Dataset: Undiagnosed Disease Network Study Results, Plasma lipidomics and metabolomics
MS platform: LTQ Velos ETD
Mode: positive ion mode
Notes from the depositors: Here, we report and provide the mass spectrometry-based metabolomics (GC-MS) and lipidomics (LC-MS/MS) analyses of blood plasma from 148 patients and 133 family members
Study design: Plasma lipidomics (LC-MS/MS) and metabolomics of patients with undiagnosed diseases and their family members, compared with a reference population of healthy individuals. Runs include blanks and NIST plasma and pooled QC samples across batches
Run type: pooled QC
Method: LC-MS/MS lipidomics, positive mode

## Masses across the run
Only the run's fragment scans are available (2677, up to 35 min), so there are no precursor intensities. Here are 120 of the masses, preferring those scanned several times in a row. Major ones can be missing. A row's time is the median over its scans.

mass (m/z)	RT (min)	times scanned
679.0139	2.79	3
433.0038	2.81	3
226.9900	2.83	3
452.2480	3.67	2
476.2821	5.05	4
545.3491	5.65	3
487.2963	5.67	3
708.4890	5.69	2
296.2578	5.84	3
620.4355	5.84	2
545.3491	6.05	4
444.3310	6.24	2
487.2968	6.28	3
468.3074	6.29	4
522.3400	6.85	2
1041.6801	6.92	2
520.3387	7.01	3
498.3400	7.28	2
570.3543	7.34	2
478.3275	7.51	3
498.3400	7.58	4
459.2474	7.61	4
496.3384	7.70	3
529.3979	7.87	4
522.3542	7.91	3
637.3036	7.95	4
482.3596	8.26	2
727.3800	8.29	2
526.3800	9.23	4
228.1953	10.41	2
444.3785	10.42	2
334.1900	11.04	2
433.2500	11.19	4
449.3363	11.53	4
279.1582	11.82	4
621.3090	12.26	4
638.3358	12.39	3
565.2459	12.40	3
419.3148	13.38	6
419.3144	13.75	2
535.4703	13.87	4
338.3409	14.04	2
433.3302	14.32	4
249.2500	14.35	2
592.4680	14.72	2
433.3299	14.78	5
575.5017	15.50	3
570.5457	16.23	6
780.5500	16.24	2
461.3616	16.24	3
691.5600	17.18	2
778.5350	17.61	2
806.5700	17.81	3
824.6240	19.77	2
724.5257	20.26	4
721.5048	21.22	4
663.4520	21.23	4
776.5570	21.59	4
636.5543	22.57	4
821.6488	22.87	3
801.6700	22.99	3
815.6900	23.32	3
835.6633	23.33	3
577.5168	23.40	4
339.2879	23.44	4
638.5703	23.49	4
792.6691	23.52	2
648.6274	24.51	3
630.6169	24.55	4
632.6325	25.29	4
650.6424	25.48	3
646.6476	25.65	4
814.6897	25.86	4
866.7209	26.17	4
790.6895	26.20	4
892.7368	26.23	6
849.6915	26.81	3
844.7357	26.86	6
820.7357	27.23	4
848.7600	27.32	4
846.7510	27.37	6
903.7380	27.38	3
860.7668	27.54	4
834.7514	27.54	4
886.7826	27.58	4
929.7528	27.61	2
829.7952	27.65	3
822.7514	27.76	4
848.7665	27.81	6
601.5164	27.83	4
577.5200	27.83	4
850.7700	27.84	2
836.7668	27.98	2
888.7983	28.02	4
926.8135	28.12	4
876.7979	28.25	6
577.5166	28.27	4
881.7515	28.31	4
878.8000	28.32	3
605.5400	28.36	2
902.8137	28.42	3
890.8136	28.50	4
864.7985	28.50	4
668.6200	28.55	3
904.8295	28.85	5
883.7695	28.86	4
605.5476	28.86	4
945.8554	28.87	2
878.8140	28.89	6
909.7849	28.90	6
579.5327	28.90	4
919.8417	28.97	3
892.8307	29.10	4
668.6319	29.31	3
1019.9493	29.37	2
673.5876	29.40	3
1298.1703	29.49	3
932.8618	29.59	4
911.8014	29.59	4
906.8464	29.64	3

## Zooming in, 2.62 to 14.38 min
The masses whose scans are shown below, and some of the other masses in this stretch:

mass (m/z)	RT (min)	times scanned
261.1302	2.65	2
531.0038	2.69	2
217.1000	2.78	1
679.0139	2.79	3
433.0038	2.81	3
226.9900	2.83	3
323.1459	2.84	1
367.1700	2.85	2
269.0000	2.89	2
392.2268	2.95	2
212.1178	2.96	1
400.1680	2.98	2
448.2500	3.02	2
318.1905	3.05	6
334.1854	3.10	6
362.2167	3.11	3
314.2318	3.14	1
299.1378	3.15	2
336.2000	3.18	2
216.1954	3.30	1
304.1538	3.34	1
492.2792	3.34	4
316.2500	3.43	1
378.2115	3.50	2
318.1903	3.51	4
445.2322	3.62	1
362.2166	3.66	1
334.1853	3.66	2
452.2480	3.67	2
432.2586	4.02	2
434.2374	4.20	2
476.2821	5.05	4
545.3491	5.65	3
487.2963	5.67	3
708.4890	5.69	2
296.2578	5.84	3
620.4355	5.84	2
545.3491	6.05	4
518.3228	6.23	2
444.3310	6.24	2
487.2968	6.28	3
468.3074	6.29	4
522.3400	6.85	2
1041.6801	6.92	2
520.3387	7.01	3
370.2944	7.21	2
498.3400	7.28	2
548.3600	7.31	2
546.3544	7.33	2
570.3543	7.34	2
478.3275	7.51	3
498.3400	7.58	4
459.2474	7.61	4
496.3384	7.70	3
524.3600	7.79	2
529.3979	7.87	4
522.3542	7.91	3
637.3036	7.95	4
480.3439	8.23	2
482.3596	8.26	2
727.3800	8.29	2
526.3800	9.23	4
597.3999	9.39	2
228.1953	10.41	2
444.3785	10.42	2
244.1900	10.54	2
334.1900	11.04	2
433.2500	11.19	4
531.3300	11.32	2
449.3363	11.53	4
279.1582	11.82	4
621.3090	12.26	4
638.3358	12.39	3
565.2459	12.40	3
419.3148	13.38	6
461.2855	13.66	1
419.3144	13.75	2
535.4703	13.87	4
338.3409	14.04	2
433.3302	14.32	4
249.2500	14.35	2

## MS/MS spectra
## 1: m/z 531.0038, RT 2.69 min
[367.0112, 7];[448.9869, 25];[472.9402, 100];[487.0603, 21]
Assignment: Likely inorganic or metal-containing ion. This scan alone may not settle the call. Estimated probability 0.78.

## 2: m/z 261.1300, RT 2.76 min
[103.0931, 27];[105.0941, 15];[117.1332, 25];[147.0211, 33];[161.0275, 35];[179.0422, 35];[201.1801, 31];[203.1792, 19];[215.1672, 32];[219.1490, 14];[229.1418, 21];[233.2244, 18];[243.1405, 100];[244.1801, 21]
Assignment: Best ion formula, uncertain: C10H22NaO6+. This ion alone may not settle the call. Some main peaks are unassigned, so the spectrum may be mixed.

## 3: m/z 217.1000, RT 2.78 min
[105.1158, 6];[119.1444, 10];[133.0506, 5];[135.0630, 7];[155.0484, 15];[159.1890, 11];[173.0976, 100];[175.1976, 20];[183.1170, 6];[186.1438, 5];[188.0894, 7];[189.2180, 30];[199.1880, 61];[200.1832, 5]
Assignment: Best ion formula, uncertain: C9H17N2O2S+. This ion alone may not settle the call. Some main peaks are unassigned, so the spectrum may be mixed.

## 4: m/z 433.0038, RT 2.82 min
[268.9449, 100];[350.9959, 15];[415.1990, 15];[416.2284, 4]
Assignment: Reads as salt cluster ion (C10H15O10Na6+). This scan alone may not settle the call. Estimated probability 0.85.

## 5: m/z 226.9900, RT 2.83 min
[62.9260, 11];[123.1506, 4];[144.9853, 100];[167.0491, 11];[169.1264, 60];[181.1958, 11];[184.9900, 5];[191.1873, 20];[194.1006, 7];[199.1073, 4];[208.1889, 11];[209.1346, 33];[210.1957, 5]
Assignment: Likely inorganic or metal-containing ion. This scan alone may not settle the call. Estimated probability 0.78.

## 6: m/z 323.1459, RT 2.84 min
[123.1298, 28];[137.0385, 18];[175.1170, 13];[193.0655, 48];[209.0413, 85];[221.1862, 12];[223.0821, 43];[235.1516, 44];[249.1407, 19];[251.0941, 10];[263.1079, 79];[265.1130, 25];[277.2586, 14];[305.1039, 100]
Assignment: Best ion formula, uncertain: C15H24NaO6+. This scan alone may not settle the call. Some main peaks are unassigned, so the spectrum may be mixed.

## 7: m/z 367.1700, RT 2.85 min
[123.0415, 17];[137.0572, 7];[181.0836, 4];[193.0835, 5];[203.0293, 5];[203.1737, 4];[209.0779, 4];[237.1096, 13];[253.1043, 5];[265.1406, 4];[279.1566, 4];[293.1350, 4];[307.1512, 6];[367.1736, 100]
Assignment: C17H28NaO7+; most likely C17H28O7 as [M+Na]+. No structure assigned. Estimated probability 0.84.
Peak assignments: m/z 123.0415 C5H8NaO2+ | m/z 137.0572 C6H10NaO2+ | m/z 181.0836 C8H14NaO3+ | m/z 193.0835 C9H14NaO3+ | m/z 209.0779 C9H14NaO4+ | m/z 237.1096 C11H18NaO4+ | m/z 253.1043 C11H18NaO5+ | m/z 265.1406 C13H22NaO4+ | m/z 279.1566 C14H24NaO4+ | m/z 293.1350 C14H22NaO5+ | m/z 307.1512 C15H24NaO5+ | m/z 367.1736 C17H28NaO7+ precursor

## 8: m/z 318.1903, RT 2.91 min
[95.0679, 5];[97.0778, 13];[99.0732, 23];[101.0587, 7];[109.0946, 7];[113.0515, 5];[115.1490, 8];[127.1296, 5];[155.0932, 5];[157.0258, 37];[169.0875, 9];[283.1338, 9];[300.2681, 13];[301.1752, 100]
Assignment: Composition C15H28NO6+; not identified further. This scan alone may not settle the call. Some main peaks are unassigned, so the spectrum may be mixed.

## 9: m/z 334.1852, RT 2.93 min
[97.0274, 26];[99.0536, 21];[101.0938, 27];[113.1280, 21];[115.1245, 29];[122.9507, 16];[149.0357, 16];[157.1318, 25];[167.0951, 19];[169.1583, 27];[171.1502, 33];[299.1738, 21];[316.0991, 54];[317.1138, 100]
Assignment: Composition C15H28NO7+; not identified further. This scan alone may not settle the call. Some main peaks are unassigned, so the spectrum may be mixed.

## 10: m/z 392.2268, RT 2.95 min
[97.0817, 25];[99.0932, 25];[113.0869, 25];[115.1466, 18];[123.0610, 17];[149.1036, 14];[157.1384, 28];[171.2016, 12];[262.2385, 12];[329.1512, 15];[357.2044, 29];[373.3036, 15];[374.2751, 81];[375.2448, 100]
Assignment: Best ion formula, uncertain: C19H30N5O4+. This scan alone may not settle the call. Some main peaks are unassigned, so the spectrum may be mixed.

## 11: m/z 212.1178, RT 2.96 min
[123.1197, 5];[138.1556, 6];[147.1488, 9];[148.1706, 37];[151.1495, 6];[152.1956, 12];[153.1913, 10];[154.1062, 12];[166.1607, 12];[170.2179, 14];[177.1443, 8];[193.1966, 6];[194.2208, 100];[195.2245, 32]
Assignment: Best ion formula, uncertain: C13H14N3+. This scan alone may not settle the call. Some main peaks are unassigned, so the spectrum may be mixed.

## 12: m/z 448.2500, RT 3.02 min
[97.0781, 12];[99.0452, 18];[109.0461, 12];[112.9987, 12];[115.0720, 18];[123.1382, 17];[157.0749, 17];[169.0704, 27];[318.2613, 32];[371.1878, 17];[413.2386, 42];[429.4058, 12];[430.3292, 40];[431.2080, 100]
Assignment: By mass alone: 157.0749 C10H9N2+. No formula scored well. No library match.

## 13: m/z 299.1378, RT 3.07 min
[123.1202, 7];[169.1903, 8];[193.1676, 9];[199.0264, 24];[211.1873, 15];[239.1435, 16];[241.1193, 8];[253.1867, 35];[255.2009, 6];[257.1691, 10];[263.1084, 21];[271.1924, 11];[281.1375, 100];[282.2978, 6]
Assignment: Best ion formula, uncertain: C17H19N2O3+. This scan alone may not settle the call. Some main peaks are unassigned, so the spectrum may be mixed.

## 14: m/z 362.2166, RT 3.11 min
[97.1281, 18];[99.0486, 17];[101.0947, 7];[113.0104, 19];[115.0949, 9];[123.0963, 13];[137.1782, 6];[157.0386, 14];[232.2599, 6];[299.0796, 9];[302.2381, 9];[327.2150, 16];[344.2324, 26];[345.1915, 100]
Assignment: C17H32NO7+; most likely C17H28O7 as [M+NH4]+. No structure assigned. This scan alone may not settle the call. Estimated probability 0.75.
Peak assignments: m/z 345.1915 C17H29O7+

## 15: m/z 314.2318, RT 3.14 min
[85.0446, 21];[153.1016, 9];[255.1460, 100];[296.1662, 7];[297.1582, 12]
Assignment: Best ion formula, uncertain: C17H32NO4+. This scan alone may not settle the call.

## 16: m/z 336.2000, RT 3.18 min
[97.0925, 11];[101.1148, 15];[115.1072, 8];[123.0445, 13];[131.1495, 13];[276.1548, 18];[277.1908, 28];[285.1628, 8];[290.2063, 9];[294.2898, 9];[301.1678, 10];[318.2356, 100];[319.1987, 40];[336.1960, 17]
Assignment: Best ion formula, uncertain: C15H30NO7+. This ion alone may not settle the call.

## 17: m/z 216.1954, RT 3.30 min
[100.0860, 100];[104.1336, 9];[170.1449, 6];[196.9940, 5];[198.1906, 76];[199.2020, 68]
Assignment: Best ion formula, uncertain: C12H26NO2+. Some main peaks are unassigned, so the spectrum may be mixed.

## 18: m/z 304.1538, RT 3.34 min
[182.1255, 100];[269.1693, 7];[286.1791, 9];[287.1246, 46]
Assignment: Best ion formula, uncertain: C17H22NO4+. This scan alone may not settle the call. Some main peaks are unassigned, so the spectrum may be mixed.

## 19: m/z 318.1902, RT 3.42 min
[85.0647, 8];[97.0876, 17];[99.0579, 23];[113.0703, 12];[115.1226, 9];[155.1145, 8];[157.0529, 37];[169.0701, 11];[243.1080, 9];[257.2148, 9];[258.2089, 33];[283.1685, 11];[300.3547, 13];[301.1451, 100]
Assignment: Composition C15H28NO6+; not identified further. This scan alone may not settle the call. Some main peaks are unassigned, so the spectrum may be mixed.

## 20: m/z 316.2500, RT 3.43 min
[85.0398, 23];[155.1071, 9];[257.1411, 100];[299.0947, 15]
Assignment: By mass alone: 155.1071 C9H15O2+, 85.0398 C3H5N2O+. No formula scored well. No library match.

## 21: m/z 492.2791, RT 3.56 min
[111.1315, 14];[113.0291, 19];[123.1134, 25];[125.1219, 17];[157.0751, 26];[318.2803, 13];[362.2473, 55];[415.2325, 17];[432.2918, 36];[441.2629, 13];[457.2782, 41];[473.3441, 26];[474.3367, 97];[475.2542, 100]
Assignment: Composition C23H42NO10+; not identified further. This scan alone may not settle the call.

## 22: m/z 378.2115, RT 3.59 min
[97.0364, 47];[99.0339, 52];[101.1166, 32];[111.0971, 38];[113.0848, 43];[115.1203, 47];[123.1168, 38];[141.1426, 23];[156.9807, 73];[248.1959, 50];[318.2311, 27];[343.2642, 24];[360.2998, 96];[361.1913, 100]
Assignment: By mass alone: 123.1168 C9H15+. No formula scored well. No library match.

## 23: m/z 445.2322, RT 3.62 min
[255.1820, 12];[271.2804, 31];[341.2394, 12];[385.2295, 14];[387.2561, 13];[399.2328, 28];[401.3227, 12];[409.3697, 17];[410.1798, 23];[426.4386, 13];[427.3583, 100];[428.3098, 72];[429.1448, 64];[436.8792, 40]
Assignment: Best ion formula, uncertain: C24H33N2O6+. This scan alone may not settle the call. Some main peaks are unassigned, so the spectrum may be mixed.

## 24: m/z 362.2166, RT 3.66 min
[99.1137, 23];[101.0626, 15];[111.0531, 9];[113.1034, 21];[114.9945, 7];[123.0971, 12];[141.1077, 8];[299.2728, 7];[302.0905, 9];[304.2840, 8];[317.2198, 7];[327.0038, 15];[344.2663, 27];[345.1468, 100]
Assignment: Composition C17H32NO7+; not identified further. This scan alone may not settle the call. Some main peaks are unassigned, so the spectrum may be mixed.

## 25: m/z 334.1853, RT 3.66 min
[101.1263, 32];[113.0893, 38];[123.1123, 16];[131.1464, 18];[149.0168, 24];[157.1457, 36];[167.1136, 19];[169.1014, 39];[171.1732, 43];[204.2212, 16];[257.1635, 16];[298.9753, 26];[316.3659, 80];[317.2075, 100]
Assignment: Composition C15H28NO7+; not identified further. This scan alone may not settle the call. Some main peaks are unassigned, so the spectrum may be mixed.

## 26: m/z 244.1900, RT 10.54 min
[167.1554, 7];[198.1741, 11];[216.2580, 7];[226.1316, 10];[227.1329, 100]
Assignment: Composition C13H26NO3+; not identified further. This scan alone may not settle the call. Some main peaks are unassigned, so the spectrum may be mixed.

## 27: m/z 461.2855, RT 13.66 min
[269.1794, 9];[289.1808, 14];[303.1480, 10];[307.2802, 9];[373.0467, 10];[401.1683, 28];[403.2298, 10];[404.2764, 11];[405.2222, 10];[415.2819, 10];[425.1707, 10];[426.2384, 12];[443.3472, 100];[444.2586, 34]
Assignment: Mass differences fit NH3 to 444.2586, C4H8 to 405.2222. No formula scored well. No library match.

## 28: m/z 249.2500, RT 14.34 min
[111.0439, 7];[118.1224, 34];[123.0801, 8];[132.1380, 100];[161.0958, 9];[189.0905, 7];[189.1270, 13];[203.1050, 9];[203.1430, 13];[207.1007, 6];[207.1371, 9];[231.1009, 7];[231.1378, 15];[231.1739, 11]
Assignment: No formula scored well. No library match.

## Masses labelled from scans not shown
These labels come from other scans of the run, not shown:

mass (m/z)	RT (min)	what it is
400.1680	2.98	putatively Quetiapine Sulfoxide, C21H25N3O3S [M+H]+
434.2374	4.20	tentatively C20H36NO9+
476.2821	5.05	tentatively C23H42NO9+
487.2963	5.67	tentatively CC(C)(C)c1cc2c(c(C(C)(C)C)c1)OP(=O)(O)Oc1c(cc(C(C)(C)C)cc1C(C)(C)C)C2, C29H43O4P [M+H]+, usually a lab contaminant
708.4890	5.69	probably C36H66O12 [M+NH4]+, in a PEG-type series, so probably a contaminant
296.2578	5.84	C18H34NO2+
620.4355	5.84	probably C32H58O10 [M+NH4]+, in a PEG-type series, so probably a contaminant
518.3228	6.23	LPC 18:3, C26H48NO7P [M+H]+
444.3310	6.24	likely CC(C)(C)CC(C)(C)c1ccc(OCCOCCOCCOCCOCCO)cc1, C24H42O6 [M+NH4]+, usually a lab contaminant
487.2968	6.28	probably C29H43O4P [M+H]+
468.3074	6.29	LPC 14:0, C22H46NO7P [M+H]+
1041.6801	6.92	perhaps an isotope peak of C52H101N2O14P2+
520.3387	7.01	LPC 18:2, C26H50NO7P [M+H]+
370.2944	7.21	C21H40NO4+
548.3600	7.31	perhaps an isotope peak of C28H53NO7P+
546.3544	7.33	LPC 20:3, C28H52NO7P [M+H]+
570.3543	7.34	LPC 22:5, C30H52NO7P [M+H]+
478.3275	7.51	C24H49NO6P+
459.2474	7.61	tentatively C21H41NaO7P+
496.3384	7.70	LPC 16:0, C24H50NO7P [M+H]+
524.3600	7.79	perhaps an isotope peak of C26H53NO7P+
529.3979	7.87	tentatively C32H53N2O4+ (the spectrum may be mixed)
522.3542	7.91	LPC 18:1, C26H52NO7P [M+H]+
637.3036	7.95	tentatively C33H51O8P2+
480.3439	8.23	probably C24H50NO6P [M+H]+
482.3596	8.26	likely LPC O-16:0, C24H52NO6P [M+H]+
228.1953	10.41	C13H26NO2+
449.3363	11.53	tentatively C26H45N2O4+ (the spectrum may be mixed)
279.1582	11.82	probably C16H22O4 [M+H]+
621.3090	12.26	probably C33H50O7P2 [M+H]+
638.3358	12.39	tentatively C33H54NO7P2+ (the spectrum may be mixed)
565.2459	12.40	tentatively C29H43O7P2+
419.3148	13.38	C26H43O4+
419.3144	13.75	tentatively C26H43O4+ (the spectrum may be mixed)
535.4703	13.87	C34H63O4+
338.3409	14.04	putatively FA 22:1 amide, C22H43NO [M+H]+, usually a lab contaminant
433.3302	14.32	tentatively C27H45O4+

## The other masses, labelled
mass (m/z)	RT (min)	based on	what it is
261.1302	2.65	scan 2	tentatively C10H22NaO6+ (the spectrum may be mixed)
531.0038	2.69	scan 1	probably an inorganic or metal-containing ion
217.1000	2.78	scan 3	tentatively C9H17N2O2S+ (the spectrum may be mixed)
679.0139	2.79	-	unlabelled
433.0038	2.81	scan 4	probably a salt cluster ion
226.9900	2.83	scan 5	probably an inorganic or metal-containing ion
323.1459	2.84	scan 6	tentatively C15H24NaO6+ (the spectrum may be mixed)
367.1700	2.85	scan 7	probably C17H28O7 [M+Na]+
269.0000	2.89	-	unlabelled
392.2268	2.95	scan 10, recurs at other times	tentatively C19H30N5O4+ (the spectrum may be mixed) (perhaps background, or a peak's tail)
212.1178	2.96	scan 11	tentatively C13H14N3+ (the spectrum may be mixed)
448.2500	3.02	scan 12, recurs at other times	unlabelled (perhaps background, or a peak's tail)
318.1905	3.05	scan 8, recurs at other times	probably C15H28NO6+ (the spectrum may be mixed) (perhaps background, or a peak's tail)
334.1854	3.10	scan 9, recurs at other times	probably C15H28NO7+ (the spectrum may be mixed) (perhaps background, or a peak's tail)
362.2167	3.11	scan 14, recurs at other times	probably C17H28O7 [M+NH4]+ (perhaps background, or a peak's tail)
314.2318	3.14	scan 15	tentatively C17H32NO4+
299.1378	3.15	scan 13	tentatively C17H19N2O3+ (the spectrum may be mixed)
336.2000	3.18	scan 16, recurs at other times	tentatively C15H30NO7+ (perhaps background, or a peak's tail)
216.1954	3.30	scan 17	tentatively C12H26NO2+ (the spectrum may be mixed)
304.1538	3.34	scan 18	tentatively C17H22NO4+ (the spectrum may be mixed)
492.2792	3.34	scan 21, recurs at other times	probably C23H42NO10+ (perhaps background, or a peak's tail)
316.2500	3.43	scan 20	unlabelled
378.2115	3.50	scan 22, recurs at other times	unlabelled (perhaps background, or a peak's tail)
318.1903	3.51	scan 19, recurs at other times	probably C15H28NO6+ (the spectrum may be mixed) (perhaps background, or a peak's tail)
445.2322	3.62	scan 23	tentatively C24H33N2O6+ (the spectrum may be mixed)
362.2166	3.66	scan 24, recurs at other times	probably C17H32NO7+ (the spectrum may be mixed) (perhaps background, or a peak's tail)
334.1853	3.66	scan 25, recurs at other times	probably C15H28NO7+ (the spectrum may be mixed) (perhaps background, or a peak's tail)
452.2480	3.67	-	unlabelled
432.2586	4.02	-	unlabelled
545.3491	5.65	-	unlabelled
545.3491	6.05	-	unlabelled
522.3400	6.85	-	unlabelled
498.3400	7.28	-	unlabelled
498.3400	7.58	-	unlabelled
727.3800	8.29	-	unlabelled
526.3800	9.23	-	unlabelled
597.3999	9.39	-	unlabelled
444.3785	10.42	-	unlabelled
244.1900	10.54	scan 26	probably C13H26NO3+ (the spectrum may be mixed)
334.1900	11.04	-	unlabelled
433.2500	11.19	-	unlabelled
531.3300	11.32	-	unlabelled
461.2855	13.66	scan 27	unlabelled
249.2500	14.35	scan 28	unlabelled